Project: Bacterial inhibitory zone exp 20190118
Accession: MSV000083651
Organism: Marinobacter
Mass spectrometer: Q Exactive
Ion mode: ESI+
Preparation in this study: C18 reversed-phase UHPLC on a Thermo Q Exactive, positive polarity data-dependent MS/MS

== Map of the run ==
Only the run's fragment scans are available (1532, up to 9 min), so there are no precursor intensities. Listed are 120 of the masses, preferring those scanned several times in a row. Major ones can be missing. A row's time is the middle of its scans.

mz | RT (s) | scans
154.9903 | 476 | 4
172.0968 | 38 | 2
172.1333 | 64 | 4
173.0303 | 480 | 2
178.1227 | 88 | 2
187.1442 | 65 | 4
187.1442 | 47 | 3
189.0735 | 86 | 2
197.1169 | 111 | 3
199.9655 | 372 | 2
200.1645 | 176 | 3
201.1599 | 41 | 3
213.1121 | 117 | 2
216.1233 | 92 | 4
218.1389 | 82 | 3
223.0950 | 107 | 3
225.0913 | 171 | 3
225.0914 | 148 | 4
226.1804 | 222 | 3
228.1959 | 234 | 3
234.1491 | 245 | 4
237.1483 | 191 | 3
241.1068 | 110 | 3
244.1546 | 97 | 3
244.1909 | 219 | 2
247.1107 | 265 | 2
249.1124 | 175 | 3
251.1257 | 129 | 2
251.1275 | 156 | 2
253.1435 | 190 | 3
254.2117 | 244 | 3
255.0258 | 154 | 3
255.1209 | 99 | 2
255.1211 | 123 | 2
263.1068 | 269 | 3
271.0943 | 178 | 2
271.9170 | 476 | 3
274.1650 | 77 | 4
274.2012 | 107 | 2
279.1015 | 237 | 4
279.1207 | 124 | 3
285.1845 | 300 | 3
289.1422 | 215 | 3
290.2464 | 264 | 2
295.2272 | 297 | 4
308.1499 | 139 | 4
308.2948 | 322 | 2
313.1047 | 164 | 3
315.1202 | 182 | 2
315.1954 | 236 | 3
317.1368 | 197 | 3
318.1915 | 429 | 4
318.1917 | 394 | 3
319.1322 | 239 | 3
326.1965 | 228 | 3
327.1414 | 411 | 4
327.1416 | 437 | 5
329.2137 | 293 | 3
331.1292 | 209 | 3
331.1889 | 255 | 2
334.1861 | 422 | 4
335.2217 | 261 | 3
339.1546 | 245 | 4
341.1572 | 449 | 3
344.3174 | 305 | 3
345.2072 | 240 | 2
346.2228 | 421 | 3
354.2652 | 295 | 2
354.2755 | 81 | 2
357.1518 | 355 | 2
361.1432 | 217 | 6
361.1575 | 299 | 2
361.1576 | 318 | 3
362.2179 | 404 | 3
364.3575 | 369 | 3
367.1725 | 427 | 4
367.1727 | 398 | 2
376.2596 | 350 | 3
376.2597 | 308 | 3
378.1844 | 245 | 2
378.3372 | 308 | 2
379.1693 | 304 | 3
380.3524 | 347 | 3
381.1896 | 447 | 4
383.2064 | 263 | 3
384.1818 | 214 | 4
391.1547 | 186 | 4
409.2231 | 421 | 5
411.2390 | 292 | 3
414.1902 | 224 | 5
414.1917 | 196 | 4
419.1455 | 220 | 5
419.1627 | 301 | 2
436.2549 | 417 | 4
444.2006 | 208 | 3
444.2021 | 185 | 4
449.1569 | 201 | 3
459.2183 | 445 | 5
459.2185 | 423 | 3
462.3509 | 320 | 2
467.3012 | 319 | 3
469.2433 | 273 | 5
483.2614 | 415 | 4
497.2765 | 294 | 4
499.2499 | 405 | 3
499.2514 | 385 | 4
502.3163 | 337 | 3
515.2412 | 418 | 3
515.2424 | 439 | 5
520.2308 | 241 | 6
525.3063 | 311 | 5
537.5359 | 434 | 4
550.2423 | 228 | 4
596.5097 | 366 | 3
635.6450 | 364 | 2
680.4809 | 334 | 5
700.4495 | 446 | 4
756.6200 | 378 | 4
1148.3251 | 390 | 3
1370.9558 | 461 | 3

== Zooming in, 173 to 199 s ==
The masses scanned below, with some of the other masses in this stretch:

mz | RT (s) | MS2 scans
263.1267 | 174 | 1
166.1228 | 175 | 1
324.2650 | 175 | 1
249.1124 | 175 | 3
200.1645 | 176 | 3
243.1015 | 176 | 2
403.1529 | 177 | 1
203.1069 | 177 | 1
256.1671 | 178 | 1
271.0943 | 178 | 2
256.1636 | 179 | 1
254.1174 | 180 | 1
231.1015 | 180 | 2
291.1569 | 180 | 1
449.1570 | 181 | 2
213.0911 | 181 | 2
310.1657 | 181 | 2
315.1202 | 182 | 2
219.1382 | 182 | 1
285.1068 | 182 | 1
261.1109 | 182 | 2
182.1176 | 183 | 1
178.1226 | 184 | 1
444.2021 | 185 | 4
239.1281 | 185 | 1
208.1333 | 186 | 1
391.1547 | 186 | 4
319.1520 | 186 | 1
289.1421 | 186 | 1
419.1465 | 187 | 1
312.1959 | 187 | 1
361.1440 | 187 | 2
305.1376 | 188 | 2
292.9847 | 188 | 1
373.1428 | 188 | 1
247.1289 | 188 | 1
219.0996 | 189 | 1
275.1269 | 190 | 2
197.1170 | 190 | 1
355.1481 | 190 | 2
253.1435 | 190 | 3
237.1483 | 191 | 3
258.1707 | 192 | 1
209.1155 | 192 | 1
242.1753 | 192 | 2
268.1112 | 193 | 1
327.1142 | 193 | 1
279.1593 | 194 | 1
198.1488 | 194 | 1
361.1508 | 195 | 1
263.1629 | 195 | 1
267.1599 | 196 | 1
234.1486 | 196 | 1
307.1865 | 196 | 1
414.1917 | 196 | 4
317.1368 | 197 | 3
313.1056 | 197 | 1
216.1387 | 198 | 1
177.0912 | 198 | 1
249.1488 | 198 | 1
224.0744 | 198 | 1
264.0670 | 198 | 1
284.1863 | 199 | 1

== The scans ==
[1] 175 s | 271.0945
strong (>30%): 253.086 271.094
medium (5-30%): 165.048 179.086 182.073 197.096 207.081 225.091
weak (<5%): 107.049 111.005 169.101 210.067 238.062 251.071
C14H16NaO4+; most likely C14H16O4 as [M+Na]+. No structure assigned. Estimated probability 0.93.
Peaks:
  271.094 = C14H16NaO4+ precursor
  253.086 = C14H14NaO3+ loss of H2O
  197.096 = C14H13O+
  179.086 = C14H11+
  169.101 = C13H13+ loss of CH3NaO4
  111.005 = C3H4NaO3+ loss of C11H12O
  107.049 = C7H7O+ loss of C7H9NaO3

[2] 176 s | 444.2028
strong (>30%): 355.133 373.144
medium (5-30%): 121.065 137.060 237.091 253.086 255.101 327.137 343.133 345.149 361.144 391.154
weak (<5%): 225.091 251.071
[M+NH4]+ of C24H26O7; a weak lead is OCc1cc(CO)c(O)c(Cc2cc(CO)c(O)c(Cc3cccc(CO)c3O)c2)c1 or something close to it. Estimated probability 0.51. Likely class: Benzene and substituted derivatives.
Peaks:
  391.154 = C24H23O5+ loss of 2 H2O + NH3
  373.144 = C24H21O4+
  361.144 = C23H21O4+
  355.133 = C24H19O3+
  345.149 = C23H21O3+
  343.133 = C23H19O3+
  327.137 = C23H19O2+
  255.101 = C16H15O3+ loss of C8H15NO4
  253.086 = C16H13O3+ loss of C8H17NO4
  251.071 = C16H11O3+ loss of C8H19NO4
  237.091 = C16H13O2+
  225.091 = C15H13O2+
  137.060 = C8H9O2+
  121.065 = C8H9O+

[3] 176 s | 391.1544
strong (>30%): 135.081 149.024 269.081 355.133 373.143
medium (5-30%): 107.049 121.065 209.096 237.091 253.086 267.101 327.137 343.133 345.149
Appears at about the same time as scan 2, and the two masses fit one molecule, C24H26O7, as [M+NH4]+ there and [M+H-2H2O]+ here. The ion is then C24H23O5+.
Peaks:
  373.143 = C24H21O4+ loss of H2O
  355.133 = C24H19O3+ loss of 2 H2O
  345.149 = C23H21O3+ loss of CH2O2
  343.133 = C23H19O3+ loss of CH4O2
  327.137 = C23H19O2+ loss of CH2O2 + H2O
  269.081 = C16H13O4+ loss of C8H10O
  267.101 = C17H15O3+ loss of C7H8O2
  253.086 = C16H13O3+ loss of C8H10O2
  237.091 = C16H13O2+ loss of C8H10O3
  209.096 = C15H13O+ loss of C9H10O4
  149.024 = C8H5O3+
  135.081 = C9H11O+
  121.065 = C8H9O+
  107.049 = C7H7O+

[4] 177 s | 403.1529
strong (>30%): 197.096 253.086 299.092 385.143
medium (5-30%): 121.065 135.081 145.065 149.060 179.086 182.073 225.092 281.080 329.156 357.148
C25H23O5+; most likely C25H22O5 as [M+H]+. No structure assigned. Estimated probability 0.77.
Peaks:
  385.143 = C25H21O4+ loss of H2O
  357.148 = C24H21O3+ loss of CH2O2
  329.156 = C23H21O2+ loss of C2H2O3
  299.092 = C17H15O5+ loss of C8H8
  281.080 = C17H13O4+ loss of C8H10O
  253.086 = C16H13O3+ loss of C9H10O2
  225.092 = C15H13O2+ loss of C10H10O3
  197.096 = C14H13O+
  179.086 = C14H11+
  149.060 = C9H9O2+
  145.065 = C10H9O+
  135.081 = C9H11O+
  121.065 = C8H9O+

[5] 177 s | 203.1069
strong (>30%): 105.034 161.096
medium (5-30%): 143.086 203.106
The ion is C13H15O2+. Estimated probability 0.99.
Peaks:
  203.106 = C13H15O2+ precursor
  161.096 = C11H13O+ loss of C2H2O
  143.086 = C11H11+ loss of C2H4O2
  105.034 = C7H5O+ loss of C6H10O

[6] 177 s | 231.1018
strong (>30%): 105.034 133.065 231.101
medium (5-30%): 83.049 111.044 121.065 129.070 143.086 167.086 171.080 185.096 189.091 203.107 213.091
The ion is C14H15O3+. Estimated probability 1.00.
Peaks:
  231.101 = C14H15O3+ precursor
  213.091 = C14H13O2+ loss of H2O
  203.107 = C13H15O2+ loss of CO
  189.091 = C12H13O2+ loss of C2H2O
  185.096 = C13H13O+ loss of CH2O2
  171.080 = C12H11O+ loss of C2H4O2
  167.086 = C13H11+ loss of CH2O2 + H2O
  143.086 = C11H11+ loss of C3H4O3
  133.065 = C9H9O+ loss of C5H6O2
  129.070 = C10H9+ loss of C4H6O3
  121.065 = C8H9O+ loss of C6H6O2
  111.044 = C6H7O2+ loss of C8H8O
  105.034 = C7H5O+ loss of C7H10O2
  83.049 = C5H7O+ loss of C9H8O2

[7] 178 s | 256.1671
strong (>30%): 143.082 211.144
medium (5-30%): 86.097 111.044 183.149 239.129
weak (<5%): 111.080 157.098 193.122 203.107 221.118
C12H22N3O3+; most likely C12H21N3O3 as [M+H]+. No structure assigned. Estimated probability 0.86. Likely class: Carboxylic acids and derivatives.
Peaks:
  211.144 = C11H19N2O2+ loss of CH3NO
  183.149 = C10H19N2O+ loss of C2H3NO2
  157.098 = C7H13N2O2+ loss of C5H9NO
  143.082 = C6H11N2O2+ loss of C6H11NO
  111.080 = C7H11O+ loss of C5H11N3O2
  111.044 = C6H7O2+ loss of C6H15N3O
  86.097 = C5H12N+ loss of C7H10N2O3

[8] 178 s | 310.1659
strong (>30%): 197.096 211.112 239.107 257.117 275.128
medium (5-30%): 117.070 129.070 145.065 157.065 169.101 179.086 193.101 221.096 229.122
C16H24NO5+; most likely C16H20O5 as [M+NH4]+. No structure assigned. Estimated probability 0.91.
Peaks:
  275.128 = C16H19O4+ loss of H2O + NH3
  257.117 = C16H17O3+ loss of 2 H2O + NH3
  239.107 = C16H15O2+
  229.122 = C15H17O2+
  221.096 = C16H13O+
  211.112 = C15H15O+
  197.096 = C14H13O+
  193.101 = C15H13+
  179.086 = C14H11+
  169.101 = C13H13+
  157.065 = C11H9O+
  145.065 = C10H9O+ loss of C6H15NO4
  129.070 = C10H9+ loss of C6H15NO5
  117.070 = C9H9+ loss of C7H15NO5

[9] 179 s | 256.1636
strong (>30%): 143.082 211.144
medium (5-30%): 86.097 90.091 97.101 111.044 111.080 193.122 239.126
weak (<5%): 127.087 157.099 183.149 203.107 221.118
C12H22N3O3+; most likely C12H21N3O3 as [M+H]+. No structure assigned. Estimated probability 0.72.
Peaks:
  211.144 = C11H19N2O2+ loss of CH3NO
  143.082 = C6H11N2O2+ loss of C6H11NO
  127.087 = C6H11N2O+ loss of C6H11NO2
  111.080 = C7H11O+ loss of C5H11N3O2
  111.044 = C6H7O2+ loss of C6H15N3O
  97.101 = C7H13+ loss of C5H9N3O3
  90.091 = C4H12NO+ loss of C8H10N2O2
  86.097 = C5H12N+ loss of C7H10N2O3

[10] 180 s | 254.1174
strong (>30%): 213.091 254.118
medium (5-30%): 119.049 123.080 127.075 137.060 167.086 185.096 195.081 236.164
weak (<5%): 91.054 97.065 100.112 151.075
The ion is C16H16NO2+. Estimated probability 0.99.
Peaks:
  254.118 = C16H16NO2+ precursor
  213.091 = C14H13O2+ loss of C2H3N
  195.081 = C14H11O+ loss of C2H5NO
  185.096 = C13H13O+ loss of C3H3NO
  167.086 = C13H11+ loss of C3H5NO2
  137.060 = C8H9O2+ loss of C8H7N
  127.075 = C7H11O2+ loss of C9H5N
  123.080 = C8H11O+ loss of C8H5NO
  119.049 = C8H7O+ loss of C8H9NO

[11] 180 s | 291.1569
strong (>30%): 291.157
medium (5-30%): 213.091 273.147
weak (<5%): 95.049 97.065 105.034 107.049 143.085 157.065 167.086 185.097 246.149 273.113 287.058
C15H24NaO4+; most likely C15H24O4 as [M+Na]+. No structure assigned. Estimated probability 0.85.
Peaks:
  291.157 = C15H24NaO4+ precursor
  273.147 = C15H22NaO3+ loss of H2O
  185.097 = C13H13O+
  167.086 = C13H11+
  157.065 = C11H9O+
  143.085 = C11H11+
  107.049 = C7H7O+ loss of C8H17NaO3
  105.034 = C7H5O+
  97.065 = C6H9O+ loss of C9H15NaO3
  95.049 = C6H7O+ loss of C9H17NaO3

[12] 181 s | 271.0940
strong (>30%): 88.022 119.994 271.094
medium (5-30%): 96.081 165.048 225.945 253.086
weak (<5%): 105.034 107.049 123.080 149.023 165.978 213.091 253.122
Ion formula probably C14H16NaO4+. A better scan would help confirm this.

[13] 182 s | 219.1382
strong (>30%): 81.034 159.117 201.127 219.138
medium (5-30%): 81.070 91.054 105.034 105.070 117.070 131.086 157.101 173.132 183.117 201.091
The ion is C14H19O2+. Estimated probability 1.00.
Peaks:
  219.138 = C14H19O2+ precursor
  201.127 = C14H17O+ loss of H2O
  183.117 = C14H15+ loss of 2 H2O
  173.132 = C13H17+ loss of CH2O2
  159.117 = C12H15+ loss of C2H4O2
  157.101 = C12H13+ loss of C2H6O2
  131.086 = C10H11+ loss of C4H8O2
  117.070 = C9H9+ loss of C5H10O2
  105.070 = C8H9+ loss of C6H10O2
  105.034 = C7H5O+ loss of C7H14O
  91.054 = C7H7+ loss of C7H12O2
  81.070 = C6H9+ loss of C8H10O2
  81.034 = C5H5O+ loss of C9H14O

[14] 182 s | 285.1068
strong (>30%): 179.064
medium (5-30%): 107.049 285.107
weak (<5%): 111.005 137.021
C16H17N2OS+; most likely C16H16N2OS as [M+H]+. No structure assigned. Estimated probability 0.95.
Peaks:
  285.107 = C16H17N2OS+ precursor
  179.064 = C9H11N2S+ loss of C7H6O
  107.049 = C7H7O+ loss of C9H10N2S

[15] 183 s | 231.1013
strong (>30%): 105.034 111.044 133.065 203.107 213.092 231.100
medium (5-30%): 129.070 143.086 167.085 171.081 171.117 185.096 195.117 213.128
The ion is C14H15O3+. Estimated probability 1.00.
Peaks:
  231.100 = C14H15O3+ precursor
  213.092 = C14H13O2+ loss of H2O
  203.107 = C13H15O2+ loss of CO
  185.096 = C13H13O+ loss of CH2O2
  171.081 = C12H11O+ loss of C2H4O2
  167.085 = C13H11+ loss of CH2O2 + H2O
  143.086 = C11H11+ loss of C3H4O3
  133.065 = C9H9O+ loss of C5H6O2
  129.070 = C10H9+ loss of C4H6O3
  111.044 = C6H7O2+ loss of C8H8O
  105.034 = C7H5O+ loss of C7H10O2

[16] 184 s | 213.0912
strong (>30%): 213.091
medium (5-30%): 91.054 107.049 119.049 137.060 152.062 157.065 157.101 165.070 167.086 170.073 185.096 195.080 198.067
The ion is C14H13O2+. Estimated probability 1.00.
Peaks:
  213.091 = C14H13O2+ precursor
  195.080 = C14H11O+ loss of H2O
  185.096 = C13H13O+ loss of CO
  167.086 = C13H11+ loss of CH2O2
  165.070 = C13H9+ loss of CH4O2
  157.101 = C12H13+ loss of C2O2
  157.065 = C11H9O+ loss of C3H4O
  137.060 = C8H9O2+ loss of C6H4
  119.049 = C8H7O+ loss of C6H6O
  107.049 = C7H7O+ loss of C7H6O
  91.054 = C7H7+ loss of C7H6O2

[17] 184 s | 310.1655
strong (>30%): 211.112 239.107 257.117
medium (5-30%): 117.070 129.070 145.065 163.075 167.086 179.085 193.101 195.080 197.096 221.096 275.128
C16H24NO5+; most likely C16H20O5 as [M+NH4]+. No structure assigned. Estimated probability 0.91.
Peaks:
  275.128 = C16H19O4+ loss of H2O + NH3
  257.117 = C16H17O3+ loss of 2 H2O + NH3
  239.107 = C16H15O2+
  221.096 = C16H13O+
  211.112 = C15H15O+
  197.096 = C14H13O+
  195.080 = C14H11O+
  193.101 = C15H13+
  179.085 = C14H11+
  167.086 = C13H11+
  163.075 = C10H11O2+ loss of C6H13NO3
  145.065 = C10H9O+ loss of C6H15NO4
  129.070 = C10H9+ loss of C6H15NO5
  117.070 = C9H9+ loss of C7H15NO5

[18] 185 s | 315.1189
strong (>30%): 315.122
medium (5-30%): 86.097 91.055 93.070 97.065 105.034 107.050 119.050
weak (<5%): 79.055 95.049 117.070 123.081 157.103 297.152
Elutes with scan 8, and the two masses fit one molecule, C16H20O5, as [M+NH4]+ there and [M+Na]+ here. Going by this scan only: Small ions: 117.070 C9H9+, 93.070 C7H9+, 91.055 C7H7+, 86.097 C5H12N+, 79.055 C6H7+. Ranked ion formulas (unconfirmed): C13H19N2O7+, score 0.16. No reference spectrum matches.

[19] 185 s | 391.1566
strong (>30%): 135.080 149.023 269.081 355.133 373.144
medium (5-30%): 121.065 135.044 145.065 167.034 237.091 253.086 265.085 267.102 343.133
Appears at about the same time as scan 2, and together they fit one molecule, C24H26O7, as [M+NH4]+ there and [M+H-2H2O]+ here. So this ion is probably C24H23O5+.
Peaks:
  373.144 = C24H21O4+ loss of H2O
  355.133 = C24H19O3+ loss of 2 H2O
  343.133 = C23H19O3+ loss of CH4O2
  269.081 = C16H13O4+ loss of C8H10O
  267.102 = C17H15O3+ loss of C7H8O2
  265.085 = C17H13O3+ loss of C7H10O2
  253.086 = C16H13O3+ loss of C8H10O2
  237.091 = C16H13O2+ loss of C8H10O3
  167.034 = C8H7O4+
  149.023 = C8H5O3+
  145.065 = C10H9O+
  135.080 = C9H11O+
  135.044 = C8H7O2+
  121.065 = C8H9O+

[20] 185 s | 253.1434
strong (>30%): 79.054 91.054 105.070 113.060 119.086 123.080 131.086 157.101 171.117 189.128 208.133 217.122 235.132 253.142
C14H21O4+; most likely C14H20O4 as [M+H]+. No structure assigned. Estimated probability 0.94.
Peaks:
  253.142 = C14H21O4+ precursor
  235.132 = C14H19O3+ loss of H2O
  217.122 = C14H17O2+ loss of 2 H2O
  189.128 = C13H17O+ loss of CH2O2 + H2O
  171.117 = C13H15+
  157.101 = C12H13+
  131.086 = C10H11+ loss of C4H10O4
  123.080 = C8H11O+ loss of C6H10O3
  119.086 = C9H11+ loss of C5H10O4
  113.060 = C6H9O2+ loss of C8H12O2
  105.070 = C8H9+ loss of C6H12O4
  91.054 = C7H7+ loss of C7H14O4
  79.054 = C6H7+ loss of C8H14O4

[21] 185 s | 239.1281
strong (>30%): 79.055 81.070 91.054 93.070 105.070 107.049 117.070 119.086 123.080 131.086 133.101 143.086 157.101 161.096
C13H19O4+; most likely C13H18O4 as [M+H]+. No structure assigned. Estimated probability 0.83.
Peaks:
  161.096 = C11H13O+ loss of C2H6O3
  157.101 = C12H13+
  143.086 = C11H11+
  133.101 = C10H13+ loss of C3H6O4
  131.086 = C10H11+ loss of C3H8O4
  123.080 = C8H11O+ loss of C5H8O3
  119.086 = C9H11+ loss of C4H8O4
  117.070 = C9H9+ loss of C4H10O4
  107.049 = C7H7O+ loss of C6H12O3
  105.070 = C8H9+ loss of C5H10O4
  93.070 = C7H9+ loss of C6H10O4
  91.054 = C7H7+ loss of C6H12O4
  81.070 = C6H9+ loss of C7H10O4
  79.055 = C6H7+ loss of C7H12O4
Ranked candidates for C13H18O4 [M+H]+:
  0.04 CC=CC(O)C=CC1C(O)CC2OC(=O)CC21
  0.96 not listed

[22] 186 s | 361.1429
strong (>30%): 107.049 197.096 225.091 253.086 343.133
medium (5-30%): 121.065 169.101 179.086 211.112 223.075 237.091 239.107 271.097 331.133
The ion is C23H21O4+. May be an in-source fragment. Estimated probability 0.99.
Peaks:
  343.133 = C23H19O3+ loss of H2O
  331.133 = C22H19O3+ loss of CH2O
  271.097 = C16H15O4+ loss of C7H6
  253.086 = C16H13O3+ loss of C7H8O
  239.107 = C16H15O2+ loss of C7H6O2
  237.091 = C16H13O2+ loss of C7H8O2
  225.091 = C15H13O2+ loss of C8H8O2
  223.075 = C15H11O2+ loss of C8H10O2
  211.112 = C15H15O+ loss of C8H6O3
  197.096 = C14H13O+ loss of C9H8O3
  179.086 = C14H11+ loss of C9H10O4
  169.101 = C13H13+ loss of C10H8O4
  121.065 = C8H9O+
  107.049 = C7H7O+

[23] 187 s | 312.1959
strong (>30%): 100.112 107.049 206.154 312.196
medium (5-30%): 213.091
C20H26NO2+; most likely C20H25NO2 as [M+H]+. No structure assigned. Estimated probability 0.92.
Peaks:
  312.196 = C20H26NO2+ precursor
  213.091 = C14H13O2+ loss of C6H13N
  206.154 = C13H20NO+ loss of C7H6O
  107.049 = C7H7O+
  100.112 = C6H14N+

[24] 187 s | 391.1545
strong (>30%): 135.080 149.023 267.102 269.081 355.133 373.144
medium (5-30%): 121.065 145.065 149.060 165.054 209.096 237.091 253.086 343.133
Elutes with scan 2, and together they fit one molecule, C24H26O7, as [M+NH4]+ there and [M+H-2H2O]+ here. So this ion is probably C24H23O5+.
Peaks:
  373.144 = C24H21O4+ loss of H2O
  355.133 = C24H19O3+ loss of 2 H2O
  343.133 = C23H19O3+ loss of CH4O2
  269.081 = C16H13O4+ loss of C8H10O
  267.102 = C17H15O3+ loss of C7H8O2
  253.086 = C16H13O3+ loss of C8H10O2
  237.091 = C16H13O2+ loss of C8H10O3
  209.096 = C15H13O+ loss of C9H10O4
  165.054 = C9H9O3+
  149.060 = C9H9O2+
  149.023 = C8H5O3+
  145.065 = C10H9O+
  135.080 = C9H11O+
  121.065 = C8H9O+

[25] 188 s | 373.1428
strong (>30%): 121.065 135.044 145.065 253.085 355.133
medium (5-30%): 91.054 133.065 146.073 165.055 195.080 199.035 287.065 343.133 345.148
Ion formula probably C24H21O4+. Estimated probability 0.57.
Peaks:
  355.133 = C24H19O3+ loss of H2O
  345.148 = C23H21O3+ loss of CO
  343.133 = C23H19O3+ loss of CH2O
  253.085 = C16H13O3+ loss of C8H8O
  195.080 = C14H11O+ loss of C10H10O3
  165.055 = C9H9O3+
  145.065 = C10H9O+
  135.044 = C8H7O2+
  133.065 = C9H9O+
  121.065 = C8H9O+
  91.054 = C7H7+

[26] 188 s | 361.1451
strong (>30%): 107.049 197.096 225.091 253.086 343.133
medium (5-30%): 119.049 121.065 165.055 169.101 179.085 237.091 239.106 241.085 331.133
The ion is C23H21O4+. May be an in-source fragment. Estimated probability 0.99.
Peaks:
  343.133 = C23H19O3+ loss of H2O
  331.133 = C22H19O3+ loss of CH2O
  253.086 = C16H13O3+ loss of C7H8O
  241.085 = C15H13O3+ loss of C8H8O
  239.106 = C16H15O2+ loss of C7H6O2
  237.091 = C16H13O2+ loss of C7H8O2
  225.091 = C15H13O2+ loss of C8H8O2
  197.096 = C14H13O+ loss of C9H8O3
  179.085 = C14H11+ loss of C9H10O4
  169.101 = C13H13+ loss of C10H8O4
  165.055 = C9H9O3+ loss of C14H12O
  121.065 = C8H9O+
  119.049 = C8H7O+
  107.049 = C7H7O+

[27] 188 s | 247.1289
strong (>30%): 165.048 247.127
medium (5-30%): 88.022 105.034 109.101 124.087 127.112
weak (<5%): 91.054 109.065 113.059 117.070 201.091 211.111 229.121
Small ions: 117.070 C9H9+, 109.101 C8H13+, 91.054 C7H7+. No confident formula. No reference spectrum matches.

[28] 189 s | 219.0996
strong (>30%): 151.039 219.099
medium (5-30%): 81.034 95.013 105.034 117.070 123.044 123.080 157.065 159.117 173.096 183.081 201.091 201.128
The ion is C11H16NaO3+. This ion alone may not settle the call.

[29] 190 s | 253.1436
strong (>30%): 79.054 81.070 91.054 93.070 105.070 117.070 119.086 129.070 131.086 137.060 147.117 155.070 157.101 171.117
The ion is C14H21O4+. Estimated probability 1.00.
Peaks:
  171.117 = C13H15+
  157.101 = C12H13+
  155.070 = C8H11O3+ loss of C6H10O
  147.117 = C11H15+ loss of C3H6O4
  137.060 = C8H9O2+ loss of C6H12O2
  131.086 = C10H11+ loss of C4H10O4
  129.070 = C10H9+
  119.086 = C9H11+ loss of C5H10O4
  117.070 = C9H9+ loss of C5H12O4
  105.070 = C8H9+ loss of C6H12O4
  93.070 = C7H9+ loss of C7H12O4
  91.054 = C7H7+ loss of C7H14O4
  81.070 = C6H9+ loss of C8H12O4
  79.054 = C6H7+ loss of C8H14O4

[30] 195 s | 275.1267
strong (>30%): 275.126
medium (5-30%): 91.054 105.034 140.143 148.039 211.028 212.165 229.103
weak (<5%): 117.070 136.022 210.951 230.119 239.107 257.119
Elutes with scan 20, and together they fit one molecule, C14H20O4, as [M+H]+ there and [M+Na]+ here. The ion is then C14H20NaO4+.

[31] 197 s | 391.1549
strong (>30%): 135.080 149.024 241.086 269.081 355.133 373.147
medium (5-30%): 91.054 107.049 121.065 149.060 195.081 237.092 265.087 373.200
This mass peaks at the same time as that of scan 2, and together they fit one molecule, C24H26O7, as [M+NH4]+ there and [M+H-2H2O]+ here. That would make the ion C24H23O5+.
Peaks:
  373.147 = C24H21O4+ loss of H2O
  355.133 = C24H19O3+ loss of 2 H2O
  269.081 = C16H13O4+ loss of C8H10O
  265.087 = C17H13O3+ loss of C7H10O2
  241.086 = C15H13O3+ loss of C9H10O2
  237.092 = C16H13O2+ loss of C8H10O3
  195.081 = C14H11O+ loss of C10H12O4
  149.060 = C9H9O2+
  149.024 = C8H5O3+
  135.080 = C9H11O+
  121.065 = C8H9O+
  107.049 = C7H7O+
  91.054 = C7H7+

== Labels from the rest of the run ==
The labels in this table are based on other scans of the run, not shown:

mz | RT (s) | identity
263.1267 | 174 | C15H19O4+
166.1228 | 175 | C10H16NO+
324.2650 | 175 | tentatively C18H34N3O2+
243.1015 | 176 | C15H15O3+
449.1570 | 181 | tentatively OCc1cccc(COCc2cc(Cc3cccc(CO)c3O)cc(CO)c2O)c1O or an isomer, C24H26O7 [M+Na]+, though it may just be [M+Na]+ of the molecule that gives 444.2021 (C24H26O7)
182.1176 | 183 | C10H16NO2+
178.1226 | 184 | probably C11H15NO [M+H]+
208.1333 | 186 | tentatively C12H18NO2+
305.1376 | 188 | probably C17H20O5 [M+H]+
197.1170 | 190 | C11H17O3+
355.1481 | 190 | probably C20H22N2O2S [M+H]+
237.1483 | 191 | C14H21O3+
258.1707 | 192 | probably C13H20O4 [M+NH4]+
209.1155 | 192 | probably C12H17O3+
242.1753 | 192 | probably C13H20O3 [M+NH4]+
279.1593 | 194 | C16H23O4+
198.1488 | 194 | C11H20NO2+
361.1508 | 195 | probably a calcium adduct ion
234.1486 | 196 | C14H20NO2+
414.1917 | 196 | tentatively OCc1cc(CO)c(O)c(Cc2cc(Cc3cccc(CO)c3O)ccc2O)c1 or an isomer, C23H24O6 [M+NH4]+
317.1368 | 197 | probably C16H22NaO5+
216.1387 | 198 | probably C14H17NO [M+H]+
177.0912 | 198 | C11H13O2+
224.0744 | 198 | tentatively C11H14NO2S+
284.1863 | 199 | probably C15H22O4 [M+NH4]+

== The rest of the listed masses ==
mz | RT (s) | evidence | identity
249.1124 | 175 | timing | probably [M+H]+ of the molecule that gives 271.0943 (C14H16O4)
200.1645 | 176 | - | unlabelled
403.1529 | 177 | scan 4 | probably C25H22O5 [M+H]+
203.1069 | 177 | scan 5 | C13H15O2+
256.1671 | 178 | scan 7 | probably C12H21N3O3 [M+H]+
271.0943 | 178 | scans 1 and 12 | probably C14H16O4 [M+Na]+
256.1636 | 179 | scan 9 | probably C12H21N3O3 [M+H]+
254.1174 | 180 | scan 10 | C16H16NO2+
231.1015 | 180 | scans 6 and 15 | C14H15O3+
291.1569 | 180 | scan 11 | probably C15H24O4 [M+Na]+
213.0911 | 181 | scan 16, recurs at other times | C14H13O2+ (perhaps background, or a peak's tail)
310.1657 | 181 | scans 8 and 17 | probably C16H20O5 [M+NH4]+
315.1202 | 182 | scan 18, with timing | probably [M+Na]+ of the molecule that gives 310.1657 (C16H20O5)
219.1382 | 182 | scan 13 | C14H19O2+
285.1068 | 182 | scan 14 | probably C16H16N2OS [M+H]+
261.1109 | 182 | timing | probably [M+Na]+ of the molecule that gives 239.1281 (C13H18O4)
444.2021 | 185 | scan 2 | tentatively OCc1cc(CO)c(O)c(Cc2cc(CO)c(O)c(Cc3cccc(CO)c3O)c2)c1 or an isomer, C24H26O7 [M+NH4]+
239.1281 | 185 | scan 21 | probably C13H18O4 [M+H]+
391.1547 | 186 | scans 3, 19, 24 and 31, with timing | probably [M+H-2H2O]+ of the molecule that gives 444.2021 (C24H26O7)
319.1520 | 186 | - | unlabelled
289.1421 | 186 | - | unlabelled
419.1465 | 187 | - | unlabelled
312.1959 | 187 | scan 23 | probably C20H25NO2 [M+H]+
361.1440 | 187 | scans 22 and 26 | C23H21O4+
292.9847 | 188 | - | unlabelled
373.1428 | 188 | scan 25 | tentatively C24H21O4+
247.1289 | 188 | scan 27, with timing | probably [M+Na]+ of the molecule that gives 242.1753 (C13H20O3)
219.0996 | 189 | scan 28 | probably C11H16NaO3+
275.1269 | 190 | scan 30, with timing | probably [M+Na]+ of the molecule that gives 253.1435 (C14H20O4)
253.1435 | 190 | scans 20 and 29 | probably C14H20O4 [M+H]+
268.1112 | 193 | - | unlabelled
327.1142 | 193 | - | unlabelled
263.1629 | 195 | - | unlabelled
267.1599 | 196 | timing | probably [M+H]+ of the molecule that gives 284.1863 (C15H22O4)
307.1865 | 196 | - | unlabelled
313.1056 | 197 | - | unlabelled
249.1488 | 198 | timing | probably [M+H-H2O]+ of the molecule that gives 284.1863 (C15H22O4)
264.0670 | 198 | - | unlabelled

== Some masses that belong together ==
- At 178 s, 2 masses probably come from one molecule, C14H16O4: 271.0943 [M+Na]+ and 249.1124 [M+H]+.
- At 181 s, 2 masses probably come from one molecule, C16H20O5: 310.1657 [M+NH4]+ and 315.1202 [M+Na]+.
- At 185 s, 2 masses probably come from one molecule, tentatively OCc1cc(CO)c(O)c(Cc2cc(CO)c(O)c(Cc3cccc(CO)c3O)c2)c1 or an isomer (C24H26O7): 444.2021 [M+NH4]+ and 391.1547 [M+H-2H2O]+.
- At 185 s, 2 masses probably come from one molecule, C13H18O4: 239.1281 [M+H]+ and 261.1109 [M+Na]+.
- At 190 s, 2 masses probably come from one molecule, C14H20O4: 253.1435 [M+H]+ and 275.1269 [M+Na]+.
- At 192 s, 2 masses probably come from one molecule, C13H20O3: 242.1753 [M+NH4]+ and 247.1289 [M+Na]+.
- At 199 s, 3 masses probably come from one molecule, C15H22O4: 284.1863 [M+NH4]+, 267.1599 [M+H]+ and 249.1488 [M+H-H2O]+.